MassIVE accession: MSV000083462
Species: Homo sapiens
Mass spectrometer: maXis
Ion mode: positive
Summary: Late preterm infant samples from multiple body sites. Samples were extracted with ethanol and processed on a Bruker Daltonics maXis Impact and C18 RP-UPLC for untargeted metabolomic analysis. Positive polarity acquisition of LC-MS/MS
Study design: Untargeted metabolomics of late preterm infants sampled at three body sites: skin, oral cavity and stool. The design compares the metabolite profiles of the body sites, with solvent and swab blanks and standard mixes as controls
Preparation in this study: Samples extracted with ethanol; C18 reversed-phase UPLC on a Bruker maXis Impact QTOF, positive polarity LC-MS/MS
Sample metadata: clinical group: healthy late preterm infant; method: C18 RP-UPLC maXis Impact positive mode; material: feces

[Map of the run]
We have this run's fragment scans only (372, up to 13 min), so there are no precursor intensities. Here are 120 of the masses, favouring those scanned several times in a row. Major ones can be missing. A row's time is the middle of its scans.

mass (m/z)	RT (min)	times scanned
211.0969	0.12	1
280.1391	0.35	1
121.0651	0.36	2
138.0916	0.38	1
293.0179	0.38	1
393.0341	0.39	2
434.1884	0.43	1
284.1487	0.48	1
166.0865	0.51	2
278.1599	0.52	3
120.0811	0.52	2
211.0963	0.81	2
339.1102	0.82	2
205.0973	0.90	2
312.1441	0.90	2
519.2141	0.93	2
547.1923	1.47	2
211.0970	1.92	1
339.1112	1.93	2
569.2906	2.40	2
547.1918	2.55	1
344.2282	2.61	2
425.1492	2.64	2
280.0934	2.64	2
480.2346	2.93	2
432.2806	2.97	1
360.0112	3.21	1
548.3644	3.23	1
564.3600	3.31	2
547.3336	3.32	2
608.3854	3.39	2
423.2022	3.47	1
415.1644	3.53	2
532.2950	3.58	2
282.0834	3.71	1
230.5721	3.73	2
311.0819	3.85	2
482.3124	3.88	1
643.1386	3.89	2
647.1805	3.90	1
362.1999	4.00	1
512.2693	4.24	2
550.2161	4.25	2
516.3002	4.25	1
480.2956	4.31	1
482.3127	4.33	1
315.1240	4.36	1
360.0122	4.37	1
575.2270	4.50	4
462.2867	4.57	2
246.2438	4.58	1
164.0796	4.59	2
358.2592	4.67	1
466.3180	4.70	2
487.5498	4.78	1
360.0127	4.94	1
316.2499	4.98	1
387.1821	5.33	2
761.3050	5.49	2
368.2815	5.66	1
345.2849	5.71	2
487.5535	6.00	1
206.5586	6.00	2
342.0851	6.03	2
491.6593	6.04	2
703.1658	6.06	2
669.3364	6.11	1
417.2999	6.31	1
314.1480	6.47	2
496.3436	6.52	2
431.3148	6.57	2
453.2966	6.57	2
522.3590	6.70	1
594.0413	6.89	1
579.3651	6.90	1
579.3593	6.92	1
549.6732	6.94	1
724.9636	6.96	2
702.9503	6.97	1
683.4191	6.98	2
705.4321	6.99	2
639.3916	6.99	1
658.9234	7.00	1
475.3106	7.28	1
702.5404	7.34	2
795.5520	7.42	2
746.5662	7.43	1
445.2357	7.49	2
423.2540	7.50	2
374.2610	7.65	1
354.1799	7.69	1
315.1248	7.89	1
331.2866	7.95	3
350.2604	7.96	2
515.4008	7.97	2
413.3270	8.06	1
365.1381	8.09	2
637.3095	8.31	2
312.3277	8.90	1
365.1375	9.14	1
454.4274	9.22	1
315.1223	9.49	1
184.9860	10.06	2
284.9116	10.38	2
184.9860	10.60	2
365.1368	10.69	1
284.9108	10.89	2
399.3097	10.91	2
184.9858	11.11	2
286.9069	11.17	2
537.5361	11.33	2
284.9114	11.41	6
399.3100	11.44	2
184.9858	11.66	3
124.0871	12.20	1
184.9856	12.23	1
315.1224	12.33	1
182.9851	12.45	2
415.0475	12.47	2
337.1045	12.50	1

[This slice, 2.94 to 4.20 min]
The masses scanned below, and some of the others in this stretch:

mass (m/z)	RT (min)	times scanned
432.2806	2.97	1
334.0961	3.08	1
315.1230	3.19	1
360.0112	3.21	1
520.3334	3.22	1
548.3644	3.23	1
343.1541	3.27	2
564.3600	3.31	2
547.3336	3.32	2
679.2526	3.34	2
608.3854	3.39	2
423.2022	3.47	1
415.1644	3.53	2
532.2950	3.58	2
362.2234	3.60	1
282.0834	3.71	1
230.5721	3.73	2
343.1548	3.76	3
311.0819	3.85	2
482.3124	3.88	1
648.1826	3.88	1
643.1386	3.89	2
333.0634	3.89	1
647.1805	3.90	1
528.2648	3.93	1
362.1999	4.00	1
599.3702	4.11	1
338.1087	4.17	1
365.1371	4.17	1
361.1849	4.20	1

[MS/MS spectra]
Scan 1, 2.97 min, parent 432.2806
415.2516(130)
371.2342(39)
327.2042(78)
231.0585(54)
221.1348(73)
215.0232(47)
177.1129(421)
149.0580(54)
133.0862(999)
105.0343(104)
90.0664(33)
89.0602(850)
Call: Likely Nonaethylene glycol, OCCOCCOCCOCCOCCOCCOCCOCCOCCO (C18H38O10, [M+NH4]+). Confidence 0.87.
Ranked candidates for C18H38O10 [M+NH4]+:
- Nonaethylene glycol, OCCOCCOCCOCCOCCOCCOCCOCCOCCO: 0.87
- other: 0.13
Peak formulas, by exact mass:
- m/z 89.0602 C4H9O2+
- m/z 105.0343 C7H5O+
- m/z 133.0862 C6H13O3+
- m/z 177.1129 C8H17O4+
- m/z 221.1348 C17H17+
- m/z 327.2042 C14H31O8+ loss of C4H11NO2

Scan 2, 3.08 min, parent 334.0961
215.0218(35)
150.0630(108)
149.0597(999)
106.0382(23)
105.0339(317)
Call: Candidate ion formulas, none certain: C15H17N3O4P+ 0.09. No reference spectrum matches.

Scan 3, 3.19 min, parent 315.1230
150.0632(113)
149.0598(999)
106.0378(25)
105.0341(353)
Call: [M+H]+ of C18H18O5; best candidate, uncertain: Diethylene glycol dibenzoate, O=C(OCCOCCOC(=O)c1ccccc1)c1ccccc1. Confidence 0.56.
Ranked candidates for C18H18O5 [M+H]+:
- Diethylene glycol dibenzoate, O=C(OCCOCCOC(=O)c1ccccc1)c1ccccc1: 0.56
- other: 0.44
Peak formulas, by exact mass:
- m/z 105.0341 C7H5O+
- m/z 149.0598 C9H9O2+ loss of C9H10O3

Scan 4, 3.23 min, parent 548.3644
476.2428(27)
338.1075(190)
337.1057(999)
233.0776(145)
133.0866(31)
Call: Ion formula C24H54NO12+; adduct and structure open. A better scan would help confirm this. Much of the strong signal is not assigned to this ion.

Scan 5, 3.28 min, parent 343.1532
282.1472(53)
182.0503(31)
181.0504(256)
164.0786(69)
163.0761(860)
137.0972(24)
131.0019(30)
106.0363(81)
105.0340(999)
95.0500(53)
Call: [M+H]+ of C20H22O5; best candidate, uncertain: Di(propylene glycol) dibenzoate, CC(COCC(C)OC(=O)c1ccccc1)OC(=O)c1ccccc1. Confidence 0.59. Class: Benzene and substituted derivatives.
Ranked candidates for C20H22O5 [M+H]+:
- Di(propylene glycol) dibenzoate, CC(COCC(C)OC(=O)c1ccccc1)OC(=O)c1ccccc1: 0.59
- 2-(2-benzoyloxypropoxy)propyl benzoate, CC(COC(=O)c1ccccc1)OCC(C)OC(=O)c1ccccc1: 0.11
- 3-(3-benzoyloxypropoxy)propyl benzoate, O=C(OCCCOCCCOC(=O)c1ccccc1)c1ccccc1: 0.10
- 2-(1-benzoyloxypropan-2-yloxy)propyl benzoate, CC(COC(=O)c1ccccc1)OC(C)COC(=O)c1ccccc1: 0.09
- other: 0.11
Peak formulas, by exact mass:
- m/z 95.0500 C6H7O+
- m/z 105.0340 C7H5O+
- m/z 163.0761 C10H11O2+ loss of C10H12O3
- m/z 181.0504 C9H9O4+ loss of C11H14O

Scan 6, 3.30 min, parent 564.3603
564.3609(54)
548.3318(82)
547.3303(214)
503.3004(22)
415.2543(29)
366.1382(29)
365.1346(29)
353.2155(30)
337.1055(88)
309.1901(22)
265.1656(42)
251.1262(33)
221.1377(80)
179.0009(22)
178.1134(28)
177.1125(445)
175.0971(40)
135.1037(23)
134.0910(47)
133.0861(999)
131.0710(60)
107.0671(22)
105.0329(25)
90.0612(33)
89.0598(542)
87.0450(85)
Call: [M+NH4]+ of dodecaethylene glycol (C24H50O13); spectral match. OCCOCCOCCOCCOCCOCCOCCOCCOCCOCCOCCOCCO. (Organic oxygen compounds > Organooxygen compounds).
Peak formulas, by exact mass:
- m/z 87.0450 C4H7O2+
- m/z 89.0598 C4H9O2+
- m/z 131.0710 C6H11O3+
- m/z 133.0861 C6H13O3+
- m/z 175.0971 C8H15O4+
- m/z 177.1125 C8H17O4+
- m/z 221.1377 C10H21O5+
- m/z 265.1656 C12H25O6+
- m/z 309.1901 C14H29O7+
- m/z 564.3609 C24H54NO13+ precursor

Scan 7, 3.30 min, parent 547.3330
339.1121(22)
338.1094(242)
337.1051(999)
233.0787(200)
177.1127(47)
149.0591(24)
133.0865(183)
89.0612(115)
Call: Elutes with scan 6, and the two masses fit one molecule, C24H50O13, as [M+NH4]+ there and [M+H]+ here. That would make the ion C24H51O13+.

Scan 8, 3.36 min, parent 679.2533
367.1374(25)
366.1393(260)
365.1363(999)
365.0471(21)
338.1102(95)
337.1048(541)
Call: Ion formula probably C38H40NaO10+. This ion alone may not settle the call. Confidence 0.75.

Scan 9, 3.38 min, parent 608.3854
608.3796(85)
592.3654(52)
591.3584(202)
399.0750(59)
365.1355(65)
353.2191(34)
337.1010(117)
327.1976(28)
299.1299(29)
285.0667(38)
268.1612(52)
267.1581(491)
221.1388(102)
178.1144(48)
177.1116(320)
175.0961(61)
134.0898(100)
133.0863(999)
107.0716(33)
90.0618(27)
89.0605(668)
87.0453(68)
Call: Likely HO-PEG13-OH, OCCOCCOCCOCCOCCOCCOCCOCCOCCOCCOCCOCCOCCO (C26H54O14, [M+NH4]+). Confidence 0.72. Class: Organooxygen compounds.
Ranked candidates for C26H54O14 [M+NH4]+:
- HO-PEG13-OH, OCCOCCOCCOCCOCCOCCOCCOCCOCCOCCOCCOCCOCCO: 0.72
- other: 0.28
Peak formulas, by exact mass:
- m/z 87.0453 C4H7O2+
- m/z 89.0605 C4H9O2+
- m/z 133.0863 C6H13O3+
- m/z 175.0961 C8H15O4+
- m/z 177.1116 C8H17O4+
- m/z 221.1388 C10H21O5+
- m/z 337.1010 C9H21O13+
- m/z 591.3584 C26H55O14+ loss of NH3

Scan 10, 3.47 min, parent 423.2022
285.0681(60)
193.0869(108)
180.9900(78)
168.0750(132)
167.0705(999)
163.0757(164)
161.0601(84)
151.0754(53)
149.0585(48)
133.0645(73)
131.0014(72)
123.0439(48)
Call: [M+H]+ of C22H30O8; best candidate, uncertain: 5,5'-Dimethoxysecoisolariciresinol, COc1cc(CC(CO)C(CO)Cc2cc(OC)c(O)c(OC)c2)cc(OC)c1O. Confidence 0.52. Class: Dibenzylbutane lignans.
Ranked candidates for C22H30O8 [M+H]+:
- 5,5'-Dimethoxysecoisolariciresinol, COc1cc(CC(CO)C(CO)Cc2cc(OC)c(O)c(OC)c2)cc(OC)c1O: 0.52
- COc1cc(CC(O)C(O)CC(O)CCc2cc(OC)c(O)c(OC)c2)ccc1O: 0.04
- other: 0.44
Peak formulas, by exact mass:
- m/z 123.0439 C7H7O2+
- m/z 133.0645 C9H9O+
- m/z 151.0754 C9H11O2+
- m/z 161.0601 C10H9O2+
- m/z 163.0757 C10H11O2+
- m/z 167.0705 C9H11O3+
- m/z 193.0869 C11H13O3+

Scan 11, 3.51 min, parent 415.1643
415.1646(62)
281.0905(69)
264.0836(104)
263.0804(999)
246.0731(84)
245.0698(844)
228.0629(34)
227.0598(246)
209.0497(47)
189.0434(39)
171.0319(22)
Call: Ion formula probably C19H27O10+. Possibly formed in the source. Much of the strong signal is not assigned to this ion.

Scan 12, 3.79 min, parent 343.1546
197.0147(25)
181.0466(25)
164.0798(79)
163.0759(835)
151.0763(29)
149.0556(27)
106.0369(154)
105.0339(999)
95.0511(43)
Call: [M+H]+ of C20H22O5; best candidate, uncertain: Di(propylene glycol) dibenzoate, CC(COCC(C)OC(=O)c1ccccc1)OC(=O)c1ccccc1. Confidence 0.60. Class: Benzene and substituted derivatives.
Ranked candidates for C20H22O5 [M+H]+:
- Di(propylene glycol) dibenzoate, CC(COCC(C)OC(=O)c1ccccc1)OC(=O)c1ccccc1: 0.60
- 2-(2-benzoyloxypropoxy)propyl benzoate, CC(COC(=O)c1ccccc1)OCC(C)OC(=O)c1ccccc1: 0.11
- 3-(3-benzoyloxypropoxy)propyl benzoate, O=C(OCCCOCCCOC(=O)c1ccccc1)c1ccccc1: 0.10
- 2-(1-benzoyloxypropan-2-yloxy)propyl benzoate, CC(COC(=O)c1ccccc1)OC(C)COC(=O)c1ccccc1: 0.09
- other: 0.10
Peak formulas, by exact mass:
- m/z 105.0339 C7H5O+
- m/z 163.0759 C10H11O2+ loss of C10H12O3

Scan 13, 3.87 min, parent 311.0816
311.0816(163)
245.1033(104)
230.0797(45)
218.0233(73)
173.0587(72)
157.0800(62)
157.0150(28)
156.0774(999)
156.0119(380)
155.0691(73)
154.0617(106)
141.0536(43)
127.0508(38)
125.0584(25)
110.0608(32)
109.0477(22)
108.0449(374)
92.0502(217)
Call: Likely Sulfadimethoxine, COc1cc(NS(=O)(=O)c2ccc(N)cc2)nc(OC)n1 (C12H14N4O4S, [M+H]+). Confidence 0.79. Class: Benzene and substituted derivatives.
Ranked candidates for C12H14N4O4S [M+H]+:
- Sulfadimethoxine, COc1cc(NS(=O)(=O)c2ccc(N)cc2)nc(OC)n1: 0.79
- sulphamoprine, COc1cc(OC)nc(NS(=O)(=O)c2ccc(N)cc2)n1: 0.09
- Sulfadoxine, COc1ncnc(NS(=O)(=O)c2ccc(N)cc2)c1OC: 0.05
- other: 0.07
Peak formulas, by exact mass:
- m/z 92.0502 C6H6N+
- m/z 108.0449 C6H6NO+
- m/z 154.0617 C6H8N3O2+ loss of C6H7NO2S
- m/z 156.0119 C6H6NO2S+ loss of C6H9N3O2
- m/z 156.0774 C6H10N3O2+ loss of C6H5NO2S
- m/z 218.0233 C6H8N3O4S+ loss of C6H7N
- m/z 245.1033 C12H13N4O2+ loss of H2O2S
- m/z 311.0816 C12H15N4O4S+ precursor

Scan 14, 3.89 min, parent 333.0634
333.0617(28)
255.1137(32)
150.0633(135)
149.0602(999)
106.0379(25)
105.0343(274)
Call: Elutes with scan 13, and the two masses fit one molecule, C12H14N4O4S, as [M+H]+ there and [M+Na]+ here. Likely Sulfadimethoxine, COc1cc(NS(=O)(=O)c2ccc(N)cc2)nc(OC)n1 (C12H14N4O4S, [M+Na]+). Confidence 0.74. Class: Benzene and substituted derivatives. This ion alone may not settle the call.
Peak formulas, by exact mass:
- m/z 105.0343 C7H5O+
- m/z 149.0602 C9H9O2+ loss of C3H5N4NaO2S
- m/z 333.0617 C12H14N4NaO4S+ precursor

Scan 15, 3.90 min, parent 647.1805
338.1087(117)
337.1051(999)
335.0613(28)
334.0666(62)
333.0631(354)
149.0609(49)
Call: Candidate ion formulas, none certain: C25H36NaO18+ 0.16. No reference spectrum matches.

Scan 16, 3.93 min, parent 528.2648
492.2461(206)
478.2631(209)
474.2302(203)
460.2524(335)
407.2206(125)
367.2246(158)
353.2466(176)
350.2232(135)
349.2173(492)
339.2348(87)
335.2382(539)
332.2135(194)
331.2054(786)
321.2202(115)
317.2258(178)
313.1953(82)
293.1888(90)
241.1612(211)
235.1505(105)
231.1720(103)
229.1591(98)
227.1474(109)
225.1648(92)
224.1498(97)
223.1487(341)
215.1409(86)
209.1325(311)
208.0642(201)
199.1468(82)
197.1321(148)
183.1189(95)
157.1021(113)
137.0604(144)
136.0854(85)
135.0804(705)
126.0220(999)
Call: Likely formula C26H41NO8S ([M+H]+, ion C26H42NO8S+). Confidence 0.76.
Peak formulas, by exact mass:
- m/z 126.0220 C2H8NO3S+
- m/z 135.0804 C9H11O+
- m/z 137.0604 C8H9O2+
- m/z 157.1021 C12H13+
- m/z 197.1321 C15H17+
- m/z 208.0642 C7H14NO4S+
- m/z 209.1325 C16H17+
- m/z 223.1487 C17H19+
- m/z 225.1648 C17H21+
- m/z 227.1474 C13H23OS+
- m/z 229.1591 C16H21O+
- m/z 235.1505 C18H19+
- m/z 241.1612 C17H21O+
- m/z 313.1953 C24H25+
- m/z 317.2258 C24H29+
- m/z 321.2202 C23H29O+
- m/z 331.2054 C24H27O+
- m/z 332.2135 C24H28O+•
- m/z 335.2382 C24H31O+
- m/z 349.2173 C24H29O2+
- m/z 353.2466 C24H33O2+
- m/z 492.2461 C26H38NO6S+ loss of 2 H2O

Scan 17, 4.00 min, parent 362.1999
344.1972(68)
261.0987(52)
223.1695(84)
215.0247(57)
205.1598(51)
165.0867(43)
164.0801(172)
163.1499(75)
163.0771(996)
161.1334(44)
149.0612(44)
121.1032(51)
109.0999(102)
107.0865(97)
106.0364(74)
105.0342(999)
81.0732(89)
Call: Fragments with one fitting formula: 163.1499 C12H19+, 107.0865 C8H11+. Formula: undetermined. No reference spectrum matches.

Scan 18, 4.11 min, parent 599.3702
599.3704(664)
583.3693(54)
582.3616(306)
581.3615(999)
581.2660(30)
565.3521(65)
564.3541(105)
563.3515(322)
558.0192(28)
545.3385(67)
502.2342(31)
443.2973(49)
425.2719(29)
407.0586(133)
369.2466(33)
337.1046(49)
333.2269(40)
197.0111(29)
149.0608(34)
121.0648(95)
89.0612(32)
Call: Neutral losses: H2O to 581.3615, 2 H2O to 563.3515. Formula: undetermined. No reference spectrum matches.

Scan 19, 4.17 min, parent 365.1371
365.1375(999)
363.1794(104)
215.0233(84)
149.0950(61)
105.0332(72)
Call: Ion formula probably C20H22NaO5+.

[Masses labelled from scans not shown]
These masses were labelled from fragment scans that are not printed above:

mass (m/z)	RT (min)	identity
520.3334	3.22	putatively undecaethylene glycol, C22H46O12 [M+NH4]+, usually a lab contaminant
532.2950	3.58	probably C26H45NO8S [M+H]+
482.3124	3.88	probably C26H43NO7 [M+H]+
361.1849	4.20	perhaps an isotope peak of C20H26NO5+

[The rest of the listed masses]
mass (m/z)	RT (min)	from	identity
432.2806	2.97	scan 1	likely Nonaethylene glycol, C18H38O10 [M+NH4]+, usually a lab contaminant
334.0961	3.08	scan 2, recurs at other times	not assigned (perhaps background, or a peak's tail)
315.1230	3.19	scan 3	tentatively Diethylene glycol dibenzoate, C18H18O5 [M+H]+, usually a lab contaminant
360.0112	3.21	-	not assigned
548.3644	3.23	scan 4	probably C24H54NO12+ (the spectrum may be mixed)
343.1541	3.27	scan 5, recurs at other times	tentatively Di(propylene glycol) dibenzoate, C20H22O5 [M+H]+, usually a lab contaminant (perhaps background, or a peak's tail)
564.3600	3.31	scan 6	putatively dodecaethylene glycol, C24H50O13 [M+NH4]+, usually a lab contaminant
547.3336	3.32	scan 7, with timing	probably [M+H]+ of the molecule that gives 564.3600 (putatively dodecaethylene glycol), usually a lab contaminant
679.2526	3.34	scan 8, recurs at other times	tentatively C38H40NaO10+ (perhaps background, or a peak's tail)
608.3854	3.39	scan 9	likely HO-PEG13-OH, C26H54O14 [M+NH4]+, usually a lab contaminant
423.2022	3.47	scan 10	tentatively 5,5'-Dimethoxysecoisolariciresinol, C22H30O8 [M+H]+
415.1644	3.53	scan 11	tentatively C19H27O10+ (the spectrum may be mixed)
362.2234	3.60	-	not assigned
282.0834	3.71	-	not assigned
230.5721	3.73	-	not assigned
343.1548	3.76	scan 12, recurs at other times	tentatively Di(propylene glycol) dibenzoate, C20H22O5 [M+H]+, usually a lab contaminant (perhaps background, or a peak's tail)
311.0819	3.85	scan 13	likely Sulfadimethoxine, C12H14N4O4S [M+H]+, often an added standard
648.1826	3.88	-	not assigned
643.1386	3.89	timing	probably [2M+Na]+ of the molecule that gives 311.0819 (likely Sulfadimethoxine), often an added standard
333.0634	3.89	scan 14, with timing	probably [M+Na]+ of the molecule that gives 311.0819 (likely Sulfadimethoxine), often an added standard
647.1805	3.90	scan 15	not assigned
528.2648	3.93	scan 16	probably C26H41NO8S [M+H]+
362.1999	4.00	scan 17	not assigned
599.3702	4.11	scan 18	not assigned
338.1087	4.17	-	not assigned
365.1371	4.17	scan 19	tentatively C20H22NaO5+

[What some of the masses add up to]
- At 3.31 min, 2 masses probably come from one molecule, putatively dodecaethylene glycol (C24H50O13), usually a lab contaminant: 564.3600 [M+NH4]+ and 547.3336 [M+H]+.
- At 3.85 min, 3 masses probably come from one molecule, likely Sulfadimethoxine (C12H14N4O4S), often an added standard: 311.0819 [M+H]+, 333.0634 [M+Na]+ and 643.1386 [2M+Na]+.